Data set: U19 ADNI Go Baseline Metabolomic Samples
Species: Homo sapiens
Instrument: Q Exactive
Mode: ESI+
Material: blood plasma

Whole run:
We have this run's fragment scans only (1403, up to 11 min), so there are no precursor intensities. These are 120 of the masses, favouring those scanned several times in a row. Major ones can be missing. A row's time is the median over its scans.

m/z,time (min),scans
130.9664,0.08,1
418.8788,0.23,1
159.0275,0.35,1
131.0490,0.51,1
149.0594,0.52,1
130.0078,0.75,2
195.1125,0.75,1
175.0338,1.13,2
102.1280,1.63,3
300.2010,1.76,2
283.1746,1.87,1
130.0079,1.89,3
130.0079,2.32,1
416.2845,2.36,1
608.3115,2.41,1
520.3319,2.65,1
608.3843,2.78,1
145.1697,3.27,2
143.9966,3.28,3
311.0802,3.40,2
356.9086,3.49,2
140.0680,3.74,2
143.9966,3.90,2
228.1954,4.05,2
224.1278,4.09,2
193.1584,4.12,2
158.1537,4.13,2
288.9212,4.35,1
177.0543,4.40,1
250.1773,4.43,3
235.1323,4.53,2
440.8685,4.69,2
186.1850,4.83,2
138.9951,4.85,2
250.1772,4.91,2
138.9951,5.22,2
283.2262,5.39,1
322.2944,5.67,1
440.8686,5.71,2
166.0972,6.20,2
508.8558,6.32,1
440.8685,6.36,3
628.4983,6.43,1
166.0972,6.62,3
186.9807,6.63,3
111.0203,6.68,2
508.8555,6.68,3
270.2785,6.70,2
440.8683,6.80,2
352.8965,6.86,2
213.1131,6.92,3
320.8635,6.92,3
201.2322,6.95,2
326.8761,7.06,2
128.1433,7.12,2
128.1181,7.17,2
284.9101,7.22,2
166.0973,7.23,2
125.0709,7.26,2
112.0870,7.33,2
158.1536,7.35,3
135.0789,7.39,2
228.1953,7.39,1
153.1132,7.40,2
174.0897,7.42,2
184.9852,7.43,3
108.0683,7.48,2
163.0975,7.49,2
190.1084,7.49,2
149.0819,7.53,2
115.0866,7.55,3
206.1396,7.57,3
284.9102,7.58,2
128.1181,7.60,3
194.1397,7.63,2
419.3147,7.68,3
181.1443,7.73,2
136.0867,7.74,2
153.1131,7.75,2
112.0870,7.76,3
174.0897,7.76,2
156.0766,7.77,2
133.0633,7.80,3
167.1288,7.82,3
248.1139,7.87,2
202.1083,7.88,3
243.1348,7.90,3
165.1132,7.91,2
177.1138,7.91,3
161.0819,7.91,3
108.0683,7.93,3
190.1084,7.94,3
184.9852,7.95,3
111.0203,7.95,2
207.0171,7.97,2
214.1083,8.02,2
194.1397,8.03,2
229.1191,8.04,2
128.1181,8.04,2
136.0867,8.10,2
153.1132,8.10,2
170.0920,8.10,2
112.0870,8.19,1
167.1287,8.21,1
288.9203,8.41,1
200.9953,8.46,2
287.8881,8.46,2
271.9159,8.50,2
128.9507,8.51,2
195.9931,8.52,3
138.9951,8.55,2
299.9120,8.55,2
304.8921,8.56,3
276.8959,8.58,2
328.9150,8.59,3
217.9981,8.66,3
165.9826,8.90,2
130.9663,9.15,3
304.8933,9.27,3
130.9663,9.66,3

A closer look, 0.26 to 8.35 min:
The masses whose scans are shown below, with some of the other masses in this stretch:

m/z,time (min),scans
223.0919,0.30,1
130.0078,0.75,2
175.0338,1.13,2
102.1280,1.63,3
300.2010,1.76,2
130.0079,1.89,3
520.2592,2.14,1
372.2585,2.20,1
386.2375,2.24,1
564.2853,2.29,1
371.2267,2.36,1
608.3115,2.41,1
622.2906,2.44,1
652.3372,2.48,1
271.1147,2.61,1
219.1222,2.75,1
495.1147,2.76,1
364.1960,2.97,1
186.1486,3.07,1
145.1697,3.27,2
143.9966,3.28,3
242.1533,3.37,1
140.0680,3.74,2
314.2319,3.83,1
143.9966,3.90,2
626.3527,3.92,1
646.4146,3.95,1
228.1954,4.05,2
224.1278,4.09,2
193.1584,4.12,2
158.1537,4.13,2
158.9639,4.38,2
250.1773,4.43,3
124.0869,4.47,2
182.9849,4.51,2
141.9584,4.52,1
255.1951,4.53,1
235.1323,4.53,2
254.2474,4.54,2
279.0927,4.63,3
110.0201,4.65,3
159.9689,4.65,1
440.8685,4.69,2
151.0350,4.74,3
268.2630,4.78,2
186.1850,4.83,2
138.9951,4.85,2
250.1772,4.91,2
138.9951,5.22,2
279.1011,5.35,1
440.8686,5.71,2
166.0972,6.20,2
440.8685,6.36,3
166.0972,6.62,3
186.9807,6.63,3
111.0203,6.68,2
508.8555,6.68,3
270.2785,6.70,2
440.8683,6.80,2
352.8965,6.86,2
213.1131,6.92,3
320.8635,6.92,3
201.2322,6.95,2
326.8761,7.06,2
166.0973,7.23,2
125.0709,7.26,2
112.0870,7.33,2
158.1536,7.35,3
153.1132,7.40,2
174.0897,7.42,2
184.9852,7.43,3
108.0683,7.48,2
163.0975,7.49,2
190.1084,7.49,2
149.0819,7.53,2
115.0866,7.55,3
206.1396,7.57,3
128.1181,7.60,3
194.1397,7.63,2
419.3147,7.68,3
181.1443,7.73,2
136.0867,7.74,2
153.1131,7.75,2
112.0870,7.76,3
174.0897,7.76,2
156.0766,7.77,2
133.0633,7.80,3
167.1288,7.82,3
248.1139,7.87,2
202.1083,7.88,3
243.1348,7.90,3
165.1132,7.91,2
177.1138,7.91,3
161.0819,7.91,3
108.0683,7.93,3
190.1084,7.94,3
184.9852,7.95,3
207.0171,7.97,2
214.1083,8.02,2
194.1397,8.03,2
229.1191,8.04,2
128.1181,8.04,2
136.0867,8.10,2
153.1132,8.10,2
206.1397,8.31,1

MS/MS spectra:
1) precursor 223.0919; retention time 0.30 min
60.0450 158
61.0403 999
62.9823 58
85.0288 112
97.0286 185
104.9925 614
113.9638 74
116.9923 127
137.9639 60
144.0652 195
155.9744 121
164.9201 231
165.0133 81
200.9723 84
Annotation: Likely formula C7H14N2O6 ([M+H]+, ion C7H15N2O6+). Class: Organooxygen compounds.
Possible structures for C7H14N2O6 [M+H]+ (probability): NC(=O)NC1OC(CO)C(O)C(O)C1O 0.49; something else 0.51
Assigned peaks: 165.0133 C3H5N2O6+; 144.0652 C6H10NO3+; 116.9923 C2HN2O4+; 97.0286 C5H5O2+; 85.0288 C4H5O2+; 60.0450 C2H6NO+

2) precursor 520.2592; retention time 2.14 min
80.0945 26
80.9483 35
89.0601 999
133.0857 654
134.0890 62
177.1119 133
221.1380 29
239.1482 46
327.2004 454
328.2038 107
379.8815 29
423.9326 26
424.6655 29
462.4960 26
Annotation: Likely formula C20H38O14 ([M+NH4]+, ion C20H42NO14+). Class: Organooxygen compounds.
Possible structures for C20H38O14 [M+NH4]+ (probability): O=C(O)C1OC(OCCOCCOCCOCCOCCOCCOCCO)C(O)C(O)C1O (in silico) 0.21; something else 0.79
Assigned peaks: 327.2004 C14H31O8+; 239.1482 C10H23O6+; 177.1119 C8H17O4+; 133.0857 C6H13O3+; 89.0601 C4H9O2+

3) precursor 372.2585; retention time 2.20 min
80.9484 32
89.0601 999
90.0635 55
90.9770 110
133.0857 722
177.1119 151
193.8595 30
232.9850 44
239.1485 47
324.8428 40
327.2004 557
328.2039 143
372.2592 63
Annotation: Likely formula C16H34O8 ([M+NH4]+, ion C16H38NO8+). Class: Organooxygen compounds.
Possible structures for C16H34O8 [M+NH4]+ (probability): CCOCCOCCOCCOCCOCCOCCOCCO 0.20; something else 0.80
Assigned peaks: 372.2592 precursor; 327.2004 C14H31O8+; 239.1485 C10H23O6+; 177.1119 C8H17O4+; 133.0857 C6H13O3+; 89.0601 C4H9O2+

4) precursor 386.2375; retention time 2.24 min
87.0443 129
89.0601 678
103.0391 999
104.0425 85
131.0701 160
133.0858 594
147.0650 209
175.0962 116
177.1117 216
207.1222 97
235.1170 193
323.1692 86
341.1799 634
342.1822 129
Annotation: Likely formula C16H32O9 ([M+NH4]+, ion C16H36NO9+).
Possible structures for C16H32O9 [M+NH4]+ (probability): CCOC(=O)COCCOCCOCCOCCOCCOCCO 0.14; something else 0.86
Assigned peaks: 341.1799 C14H29O9+; 323.1692 C14H27O8+; 207.1222 C9H19O5+; 177.1117 C8H17O4+; 175.0962 C8H15O4+; 147.0650 C6H11O4+; 133.0858 C6H13O3+; 131.0701 C6H11O3+; 103.0391 C4H7O3+; 89.0601 C4H9O2+; 87.0443 C4H7O2+

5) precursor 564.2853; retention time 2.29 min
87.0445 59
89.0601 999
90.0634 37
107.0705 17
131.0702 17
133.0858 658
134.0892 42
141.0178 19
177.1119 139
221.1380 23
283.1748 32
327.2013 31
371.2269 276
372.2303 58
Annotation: Likely formula C22H42O15 ([M+NH4]+, ion C22H46NO15+). Class: Organooxygen compounds.
Possible structures for C22H42O15 [M+NH4]+ (probability): O=C(O)C1OC(OCCOCCOCCOCCOCCOCCOCCOCCO)C(O)C(O)C1O (in silico) 0.16; something else 0.84
Assigned peaks: 371.2269 C16H35O9+; 177.1119 C8H17O4+; 133.0858 C6H13O3+; 89.0601 C4H9O2+; 87.0445 C4H7O2+

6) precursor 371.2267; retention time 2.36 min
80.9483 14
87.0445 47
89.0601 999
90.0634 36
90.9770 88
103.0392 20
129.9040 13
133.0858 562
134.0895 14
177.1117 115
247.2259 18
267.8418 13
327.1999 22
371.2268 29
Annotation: C16H34O9, seen as [M+H]+; assigned to Octaethylene glycol, OCCOCCOCCOCCOCCOCCOCCOCCO. Class: Organooxygen compounds.
Possible structures for C16H34O9 [M+H]+ (probability): Octaethylene glycol, OCCOCCOCCOCCOCCOCCOCCOCCO 0.91; something else 0.09
Assigned peaks: 371.2268 precursor; 177.1117 C8H17O4+; 133.0858 C6H13O3+; 89.0601 C4H9O2+; 87.0445 C4H7O2+

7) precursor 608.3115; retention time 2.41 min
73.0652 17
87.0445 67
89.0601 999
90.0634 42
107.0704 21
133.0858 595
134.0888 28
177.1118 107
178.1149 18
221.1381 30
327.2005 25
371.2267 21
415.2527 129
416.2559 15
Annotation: Likely formula C24H46O16 ([M+NH4]+, ion C24H50NO16+). Class: Organooxygen compounds.
Possible structures for C24H46O16 [M+NH4]+ (probability): O=C(O)C1OC(OCCOCCOCCOCCOCCOCCOCCOCCOCCO)C(O)C(O)C1O (in silico) 0.12; something else 0.88
Assigned peaks: 415.2527 C18H39O10+; 177.1118 C8H17O4+; 133.0858 C6H13O3+; 89.0601 C4H9O2+; 87.0445 C4H7O2+

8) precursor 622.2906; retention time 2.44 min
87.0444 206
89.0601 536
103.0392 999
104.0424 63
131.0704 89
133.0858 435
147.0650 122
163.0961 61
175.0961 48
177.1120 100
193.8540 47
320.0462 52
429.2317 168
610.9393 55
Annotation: Likely formula C24H44O17 ([M+NH4]+, ion C24H48NO17+). Class: Organooxygen compounds.
Possible structures for C24H44O17 [M+NH4]+ (probability): O=C(COCCOCCOCCOCCOCCOCCOCCOCCO)OC1OC(C(=O)O)C(O)C(O)C1O (in silico) 0.14; something else 0.86
Assigned peaks: 429.2317 C18H37O11+; 320.0462 C7H14NO13+; 177.1120 C8H17O4+; 175.0961 C8H15O4+; 163.0961 C7H15O4+; 147.0650 C6H11O4+; 133.0858 C6H13O3+; 131.0704 C6H11O3+; 103.0392 C4H7O3+; 89.0601 C4H9O2+; 87.0444 C4H7O2+

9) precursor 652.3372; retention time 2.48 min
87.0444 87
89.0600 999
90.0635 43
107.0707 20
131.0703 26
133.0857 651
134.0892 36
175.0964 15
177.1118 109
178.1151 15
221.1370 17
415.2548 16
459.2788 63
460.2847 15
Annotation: Likely formula C26H50O17 ([M+NH4]+, ion C26H54NO17+). Class: Organooxygen compounds.
Possible structures for C26H50O17 [M+NH4]+ (probability): O=C(O)C1OC(OCCOCCOCCOCCOCCOCCOCCOCCOCCOCCO)C(O)C(O)C1O (in silico) 0.15; something else 0.85
Assigned peaks: 459.2788 C20H43O11+; 177.1118 C8H17O4+; 133.0857 C6H13O3+; 89.0600 C4H9O2+; 87.0444 C4H7O2+

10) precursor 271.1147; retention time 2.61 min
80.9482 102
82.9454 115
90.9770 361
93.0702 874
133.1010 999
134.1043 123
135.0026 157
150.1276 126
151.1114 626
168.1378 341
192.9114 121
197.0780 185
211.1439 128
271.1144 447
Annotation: Best ion formula, uncertain: C11H20NaO6+. The call may need more than this one scan.
Assigned peaks: 271.1144 precursor; 197.0780 C8H14NaO4+; 151.1114 C10H15O+; 133.1010 C10H13+; 93.0702 C7H9+

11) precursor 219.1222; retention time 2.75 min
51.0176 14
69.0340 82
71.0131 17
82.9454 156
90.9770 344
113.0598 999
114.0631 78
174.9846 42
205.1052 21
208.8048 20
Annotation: Likely formula C10H18O5 ([M+H]+, ion C10H19O5+).
Possible structures for C10H18O5 [M+H]+ (probability): 2-[2-(2-hydroxyethoxy)ethoxy]ethyl 2-methylprop-2-enoate, C=C(C)C(=O)OCCOCCOCCO 0.08; O=C(OCCOCCOCCO)C1CC1 (in silico) 0.03; something else 0.89
Assigned peaks: 113.0598 C6H9O2+; 69.0340 C4H5O+

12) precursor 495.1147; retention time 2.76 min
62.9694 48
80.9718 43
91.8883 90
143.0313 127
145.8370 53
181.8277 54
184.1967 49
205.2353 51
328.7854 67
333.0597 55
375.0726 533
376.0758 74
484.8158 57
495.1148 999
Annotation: Likely formula C18H24N4O9S ([M+Na]+, ion C18H24N4NaO9S+). Class: Benzene and substituted derivatives. Another ion of the same compound would help confirm this.
Assigned peaks: 495.1148 precursor; 143.0313 C4H8NaO4+

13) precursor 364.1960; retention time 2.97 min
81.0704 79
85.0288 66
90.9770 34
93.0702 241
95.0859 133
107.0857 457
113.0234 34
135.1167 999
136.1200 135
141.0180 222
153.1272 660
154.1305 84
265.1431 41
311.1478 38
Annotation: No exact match. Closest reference: 2-(hydroxymethyl)-6-[4-(hydroxymethyl)-1-propan-2-ylcyclohex-3-en-1-yl]oxyoxane-3,4,5-triol, CC(C)C1(OC2OC(CO)C(O)C(O)C2O)CC=C(CO)CC1 ([M+NH4]+ 350.2173), shifted by +13.9793 (+O -H2). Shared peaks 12, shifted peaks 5. So [M+NH4]+ of C16H26O8. The link is tentative.
Assigned peaks: 311.1478 C16H23O6+; 153.1272 C10H17O+; 141.0180 C6H5O4+; 135.1167 C10H15+; 107.0857 C8H11+; 95.0859 C7H11+; 93.0702 C7H9+; 85.0288 C4H5O2+; 81.0704 C6H9+

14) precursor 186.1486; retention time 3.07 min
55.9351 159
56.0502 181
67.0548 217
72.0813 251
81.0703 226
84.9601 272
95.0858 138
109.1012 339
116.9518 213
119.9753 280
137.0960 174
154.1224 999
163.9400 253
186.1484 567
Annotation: Likely formula C10H19NO2 ([M+H]+, ion C10H20NO2+).
Possible structures for C10H19NO2 [M+H]+ (probability): methyl 2-[1-(aminomethyl)cyclohexyl]acetate, COC(=O)CC1(CN)CCCCC1 0.23; something else 0.77
Assigned peaks: 186.1484 precursor; 154.1224 C9H16NO+; 137.0960 C9H13O+; 109.1012 C8H13+; 95.0858 C7H11+; 81.0703 C6H9+; 72.0813 C4H10N+; 67.0548 C5H7+; 56.0502 C3H6N+

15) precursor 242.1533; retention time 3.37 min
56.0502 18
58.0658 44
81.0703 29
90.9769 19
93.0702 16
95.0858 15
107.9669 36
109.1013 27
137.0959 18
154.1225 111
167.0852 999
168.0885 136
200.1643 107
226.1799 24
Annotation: Composition C16H20NO+; not identified further.
Assigned peaks: 167.0852 C13H11+; 154.1225 C9H16NO+; 58.0658 C3H8N+

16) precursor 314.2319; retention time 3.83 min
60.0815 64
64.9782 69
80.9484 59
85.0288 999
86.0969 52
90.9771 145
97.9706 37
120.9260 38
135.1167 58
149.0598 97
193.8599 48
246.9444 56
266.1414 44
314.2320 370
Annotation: Composition C17H32NO4+; not identified further. Class: Fatty Acyls.
Assigned peaks: 314.2320 precursor; 149.0598 C9H9O2+; 135.1167 C10H15+; 86.0969 C5H12N+; 85.0288 C4H5O2+; 60.0815 C3H10N+

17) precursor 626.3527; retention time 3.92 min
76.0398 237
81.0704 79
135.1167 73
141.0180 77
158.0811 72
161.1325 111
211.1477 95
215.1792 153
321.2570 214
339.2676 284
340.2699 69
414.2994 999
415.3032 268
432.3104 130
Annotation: Likely formula C32H51NO11 ([M+H]+, ion C32H52NO11+). Class: Steroids and steroid derivatives.
Possible structures for C32H51NO11 [M+H]+ (probability): Glycochenodeoxycholic acid 3-glucuronide, CC(CCC(=O)NCC(=O)O)C1CCC2C3C(O)CC4CC(OC5OC(C(=O)O)C(O)C(O)C5O)CCC4(C)C3CCC12C 0.17; CC(CCC(=O)NCC(=O)O)C1CCC2C3CCC4CC(OC5OC(C(=O)O)C(O)C(O)C5O)CCC4(C)C3CC(O)C12C (in silico) 0.12; something else 0.71
Assigned peaks: 432.3104 C26H42NO4+; 414.2994 C26H40NO3+; 339.2676 C24H35O+; 321.2570 C24H33+; 215.1792 C16H23+; 211.1477 C16H19+; 161.1325 C12H17+; 158.0811 C7H12NO3+; 141.0180 C6H5O4+; 135.1167 C10H15+; 81.0704 C6H9+; 76.0398 C2H6NO2+

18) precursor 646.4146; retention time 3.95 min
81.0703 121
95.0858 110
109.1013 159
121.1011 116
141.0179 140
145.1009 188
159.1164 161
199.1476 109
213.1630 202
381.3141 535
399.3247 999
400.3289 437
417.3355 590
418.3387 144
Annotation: Likely formula C33H56O11 ([M+NH4]+, ion C33H60NO11+). Class: Steroids and steroid derivatives.
Assigned peaks: 417.3355 C27H45O3+; 213.1630 C16H21+; 199.1476 C15H19+; 159.1164 C12H15+; 145.1009 C11H13+; 141.0179 C6H5O4+; 121.1011 C9H13+; 109.1013 C8H13+; 95.0858 C7H11+; 81.0703 C6H9+

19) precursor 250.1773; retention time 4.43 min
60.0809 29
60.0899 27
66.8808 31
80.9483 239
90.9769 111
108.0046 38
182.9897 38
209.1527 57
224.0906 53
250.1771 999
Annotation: Composition C13H25NNaO2+; not identified further. Another ion of the same compound would help confirm this.

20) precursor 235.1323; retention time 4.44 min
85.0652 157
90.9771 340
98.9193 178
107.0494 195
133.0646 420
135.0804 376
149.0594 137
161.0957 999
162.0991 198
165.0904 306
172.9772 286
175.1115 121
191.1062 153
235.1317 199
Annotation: Likely formula C14H18O3 ([M+H]+, ion C14H19O3+).
Assigned peaks: 235.1317 precursor; 191.1062 C12H15O2+; 175.1115 C12H15O+; 165.0904 C10H13O2+; 161.0957 C11H13O+; 149.0594 C9H9O2+; 135.0804 C9H11O+; 133.0646 C9H9O+; 107.0494 C7H7O+; 85.0652 C5H9O+

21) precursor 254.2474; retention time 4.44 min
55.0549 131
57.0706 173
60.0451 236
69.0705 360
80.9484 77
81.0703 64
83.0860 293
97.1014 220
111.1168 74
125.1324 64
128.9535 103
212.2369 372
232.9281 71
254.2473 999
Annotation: Likely formula C16H31NO ([M+H]+, ion C16H32NO+).
Assigned peaks: 254.2473 precursor; 212.2369 C14H30N+; 125.1324 C9H17+; 111.1168 C8H15+; 97.1014 C7H13+; 83.0860 C6H11+; 81.0703 C6H9+; 69.0705 C5H9+; 60.0451 C2H6NO+; 57.0706 C4H9+; 55.0549 C4H7+

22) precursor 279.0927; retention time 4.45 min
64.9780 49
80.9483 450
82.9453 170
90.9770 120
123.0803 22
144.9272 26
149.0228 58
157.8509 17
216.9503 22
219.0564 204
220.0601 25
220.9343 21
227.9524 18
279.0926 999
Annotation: Composition C18H16OP+; not identified further. A better scan would help confirm this.

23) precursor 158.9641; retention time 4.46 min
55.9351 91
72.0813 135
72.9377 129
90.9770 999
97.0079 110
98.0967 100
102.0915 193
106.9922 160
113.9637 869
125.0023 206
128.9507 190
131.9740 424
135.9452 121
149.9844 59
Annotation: Likely salt cluster ion.

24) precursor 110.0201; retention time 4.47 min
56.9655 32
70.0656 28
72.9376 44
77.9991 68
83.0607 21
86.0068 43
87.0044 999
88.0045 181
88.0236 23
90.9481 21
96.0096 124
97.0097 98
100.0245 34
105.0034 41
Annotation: Likely inorganic or metal-containing ion. A better scan would help confirm this.

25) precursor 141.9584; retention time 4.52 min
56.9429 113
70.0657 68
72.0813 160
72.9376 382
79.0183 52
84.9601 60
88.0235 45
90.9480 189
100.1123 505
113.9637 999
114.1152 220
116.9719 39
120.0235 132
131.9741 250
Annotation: Likely inorganic or metal-containing ion.

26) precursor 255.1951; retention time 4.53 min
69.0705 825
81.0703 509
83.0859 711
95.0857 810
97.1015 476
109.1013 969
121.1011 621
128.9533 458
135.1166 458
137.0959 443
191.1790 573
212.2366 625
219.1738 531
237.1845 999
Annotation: Likely formula C15H26O3 ([M+H]+, ion C15H27O3+).
Assigned peaks: 237.1845 C15H25O2+; 219.1738 C15H23O+; 191.1790 C14H23+; 137.0959 C9H13O+; 135.1166 C10H15+; 121.1011 C9H13+; 109.1013 C8H13+; 97.1015 C7H13+; 95.0857 C7H11+; 83.0859 C6H11+; 81.0703 C6H9+; 69.0705 C5H9+

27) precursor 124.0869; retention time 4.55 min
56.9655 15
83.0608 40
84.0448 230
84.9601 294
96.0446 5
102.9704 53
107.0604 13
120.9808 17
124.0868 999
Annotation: Best ion formula, uncertain: C6H10N3+. The call may need more than this one scan.

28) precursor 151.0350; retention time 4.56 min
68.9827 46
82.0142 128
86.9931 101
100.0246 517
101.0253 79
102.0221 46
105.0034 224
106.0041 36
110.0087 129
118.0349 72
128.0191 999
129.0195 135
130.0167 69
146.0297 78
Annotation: Reads as magnesium adduct ion (MgC5H7N2O2+).

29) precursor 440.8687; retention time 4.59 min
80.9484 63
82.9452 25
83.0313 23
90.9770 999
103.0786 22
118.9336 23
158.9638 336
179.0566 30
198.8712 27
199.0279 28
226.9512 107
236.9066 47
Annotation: Likely inorganic or metal-containing ion.

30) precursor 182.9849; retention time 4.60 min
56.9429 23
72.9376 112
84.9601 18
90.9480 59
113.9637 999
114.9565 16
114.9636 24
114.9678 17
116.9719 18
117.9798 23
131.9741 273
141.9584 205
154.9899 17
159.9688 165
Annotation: Likely inorganic or metal-containing ion.

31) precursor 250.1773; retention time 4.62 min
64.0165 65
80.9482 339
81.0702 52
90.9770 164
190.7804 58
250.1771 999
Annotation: Composition C13H25NNaO2+; not identified further. Another ion of the same compound would help confirm this.

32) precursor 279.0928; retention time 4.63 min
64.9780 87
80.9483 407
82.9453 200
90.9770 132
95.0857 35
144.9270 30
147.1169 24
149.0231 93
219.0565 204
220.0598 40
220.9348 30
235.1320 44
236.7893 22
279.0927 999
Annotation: Composition C18H16OP+; not identified further. A better scan would help confirm this.

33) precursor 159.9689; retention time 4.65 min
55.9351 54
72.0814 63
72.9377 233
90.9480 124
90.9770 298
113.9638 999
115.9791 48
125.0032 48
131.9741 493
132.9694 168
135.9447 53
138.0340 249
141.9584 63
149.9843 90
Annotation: Likely inorganic or metal-containing ion.

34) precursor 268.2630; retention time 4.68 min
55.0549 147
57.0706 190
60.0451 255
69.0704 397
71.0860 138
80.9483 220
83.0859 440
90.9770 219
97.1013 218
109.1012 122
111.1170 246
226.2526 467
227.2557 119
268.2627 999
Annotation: Likely formula C17H33NO ([M+H]+, ion C17H34NO+).
Possible structures for C17H33NO [M+H]+ (probability): N-[(E)-pentadec-2-enyl]acetamide, CCCCCCCCCCCCC=CCNC(C)=O 0.26; something else 0.74
Assigned peaks: 268.2627 precursor; 226.2526 C15H32N+; 111.1170 C8H15+; 109.1012 C8H13+; 97.1013 C7H13+; 83.0859 C6H11+; 71.0860 C5H11+; 69.0704 C5H9+; 60.0451 C2H6NO+; 57.0706 C4H9+; 55.0549 C4H7+

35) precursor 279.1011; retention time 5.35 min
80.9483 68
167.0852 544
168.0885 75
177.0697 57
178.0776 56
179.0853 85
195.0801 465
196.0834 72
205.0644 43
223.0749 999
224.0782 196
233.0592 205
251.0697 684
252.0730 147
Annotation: Composition C18H15O3+; not identified further.
Assigned peaks: 251.0697 C16H11O3+; 233.0592 C16H9O2+; 223.0749 C15H11O2+; 205.0644 C15H9O+; 195.0801 C14H11O+; 179.0853 C14H11+; 177.0697 C14H9+; 167.0852 C13H11+

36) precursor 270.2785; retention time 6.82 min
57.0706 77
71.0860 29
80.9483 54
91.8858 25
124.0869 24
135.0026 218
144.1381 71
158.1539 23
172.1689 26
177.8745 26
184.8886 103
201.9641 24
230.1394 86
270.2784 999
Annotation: Best ion formula, uncertain: C17H36NO+. A better scan would help confirm this.

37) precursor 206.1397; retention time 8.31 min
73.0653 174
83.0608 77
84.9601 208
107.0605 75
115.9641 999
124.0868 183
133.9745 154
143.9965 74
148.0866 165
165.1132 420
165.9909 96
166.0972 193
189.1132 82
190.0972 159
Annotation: Composition C10H16N5+; not identified further. Some main peaks are unassigned, so the spectrum may be mixed.

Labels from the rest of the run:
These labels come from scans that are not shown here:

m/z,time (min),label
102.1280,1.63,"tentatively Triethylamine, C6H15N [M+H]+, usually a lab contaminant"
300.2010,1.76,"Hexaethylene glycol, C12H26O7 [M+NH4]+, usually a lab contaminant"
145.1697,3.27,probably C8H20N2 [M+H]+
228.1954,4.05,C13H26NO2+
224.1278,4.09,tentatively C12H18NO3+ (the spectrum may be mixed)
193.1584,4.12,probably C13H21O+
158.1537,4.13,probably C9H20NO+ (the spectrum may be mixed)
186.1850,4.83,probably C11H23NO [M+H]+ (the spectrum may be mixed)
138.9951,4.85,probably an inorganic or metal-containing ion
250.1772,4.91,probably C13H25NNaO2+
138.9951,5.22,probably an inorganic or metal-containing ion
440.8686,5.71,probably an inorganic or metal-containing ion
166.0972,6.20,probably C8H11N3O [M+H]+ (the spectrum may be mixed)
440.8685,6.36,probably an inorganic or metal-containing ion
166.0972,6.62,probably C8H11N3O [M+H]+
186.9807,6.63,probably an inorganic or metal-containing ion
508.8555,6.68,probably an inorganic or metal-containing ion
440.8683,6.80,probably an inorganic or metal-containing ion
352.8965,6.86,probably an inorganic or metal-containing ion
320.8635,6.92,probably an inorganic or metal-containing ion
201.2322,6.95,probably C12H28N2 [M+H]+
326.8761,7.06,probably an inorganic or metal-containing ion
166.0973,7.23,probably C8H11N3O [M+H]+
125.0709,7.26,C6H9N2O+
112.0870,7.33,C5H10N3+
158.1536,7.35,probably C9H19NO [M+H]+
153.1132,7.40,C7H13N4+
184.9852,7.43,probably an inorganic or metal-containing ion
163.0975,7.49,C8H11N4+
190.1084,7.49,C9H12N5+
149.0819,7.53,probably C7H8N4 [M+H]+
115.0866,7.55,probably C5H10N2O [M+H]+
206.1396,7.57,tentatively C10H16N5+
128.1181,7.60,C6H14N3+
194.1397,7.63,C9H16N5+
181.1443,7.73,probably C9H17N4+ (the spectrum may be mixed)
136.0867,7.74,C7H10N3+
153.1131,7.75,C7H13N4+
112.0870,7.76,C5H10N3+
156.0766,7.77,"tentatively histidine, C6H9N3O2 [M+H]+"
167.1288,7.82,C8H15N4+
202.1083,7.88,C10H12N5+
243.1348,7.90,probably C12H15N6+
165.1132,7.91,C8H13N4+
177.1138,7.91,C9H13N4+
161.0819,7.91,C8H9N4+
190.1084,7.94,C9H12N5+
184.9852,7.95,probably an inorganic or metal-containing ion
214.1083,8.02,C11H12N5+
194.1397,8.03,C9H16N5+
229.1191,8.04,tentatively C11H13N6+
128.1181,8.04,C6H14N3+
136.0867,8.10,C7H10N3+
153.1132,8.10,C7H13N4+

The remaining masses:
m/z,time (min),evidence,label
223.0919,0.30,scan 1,probably C7H14N2O6 [M+H]+
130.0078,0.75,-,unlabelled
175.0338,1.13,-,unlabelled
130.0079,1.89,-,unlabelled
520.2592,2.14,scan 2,probably C20H38O14 [M+NH4]+
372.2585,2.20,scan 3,probably C16H34O8 [M+NH4]+
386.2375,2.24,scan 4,probably C16H32O9 [M+NH4]+
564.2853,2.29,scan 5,probably C22H42O15 [M+NH4]+
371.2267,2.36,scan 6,"Octaethylene glycol, C16H34O9 [M+H]+, usually a lab contaminant"
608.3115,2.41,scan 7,probably C24H46O16 [M+NH4]+
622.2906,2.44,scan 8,probably C24H44O17 [M+NH4]+
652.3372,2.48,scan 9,probably C26H50O17 [M+NH4]+
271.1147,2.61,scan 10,tentatively C11H20NaO6+
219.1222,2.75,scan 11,probably C10H18O5 [M+H]+
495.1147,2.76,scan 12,probably C18H24N4O9S [M+Na]+
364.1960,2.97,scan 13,probably C16H26O8 [M+NH4]+
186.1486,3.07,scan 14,probably C10H19NO2 [M+H]+
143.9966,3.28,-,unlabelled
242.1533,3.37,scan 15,C16H20NO+
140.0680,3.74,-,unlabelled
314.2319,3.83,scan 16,C17H32NO4+
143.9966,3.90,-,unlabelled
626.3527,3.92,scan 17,probably C32H51NO11 [M+H]+
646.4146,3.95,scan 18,probably C33H56O11 [M+NH4]+
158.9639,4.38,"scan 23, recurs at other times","probably a salt cluster ion (perhaps background, or a peak's tail)"
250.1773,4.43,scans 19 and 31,probably C13H25NNaO2+
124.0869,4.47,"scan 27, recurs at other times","tentatively C6H10N3+ (perhaps background, or a peak's tail)"
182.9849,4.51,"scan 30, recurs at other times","probably an inorganic or metal-containing ion (perhaps background, or a peak's tail)"
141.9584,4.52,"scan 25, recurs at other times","probably an inorganic or metal-containing ion (perhaps background, or a peak's tail)"
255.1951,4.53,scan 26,probably C15H26O3 [M+H]+
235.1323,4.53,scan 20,probably C14H18O3 [M+H]+
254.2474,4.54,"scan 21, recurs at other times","probably C16H31NO [M+H]+ (perhaps background, or a peak's tail)"
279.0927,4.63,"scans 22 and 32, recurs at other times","probably C18H16OP+ (perhaps background, or a peak's tail)"
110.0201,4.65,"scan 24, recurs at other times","probably an inorganic or metal-containing ion (perhaps background, or a peak's tail)"
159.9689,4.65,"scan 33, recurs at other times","probably an inorganic or metal-containing ion (perhaps background, or a peak's tail)"
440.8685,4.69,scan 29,probably an inorganic or metal-containing ion
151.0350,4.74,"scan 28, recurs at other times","probably a magnesium adduct ion (perhaps background, or a peak's tail)"
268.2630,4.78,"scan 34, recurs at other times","probably C17H33NO [M+H]+ (perhaps background, or a peak's tail)"
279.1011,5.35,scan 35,C18H15O3+
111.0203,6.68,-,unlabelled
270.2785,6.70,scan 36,tentatively C17H36NO+
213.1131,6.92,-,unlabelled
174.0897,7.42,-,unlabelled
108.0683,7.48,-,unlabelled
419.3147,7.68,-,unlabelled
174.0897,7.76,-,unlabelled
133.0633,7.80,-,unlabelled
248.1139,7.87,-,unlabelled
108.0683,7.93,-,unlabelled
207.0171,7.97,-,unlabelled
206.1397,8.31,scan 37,probably C10H16N5+ (the spectrum may be mixed)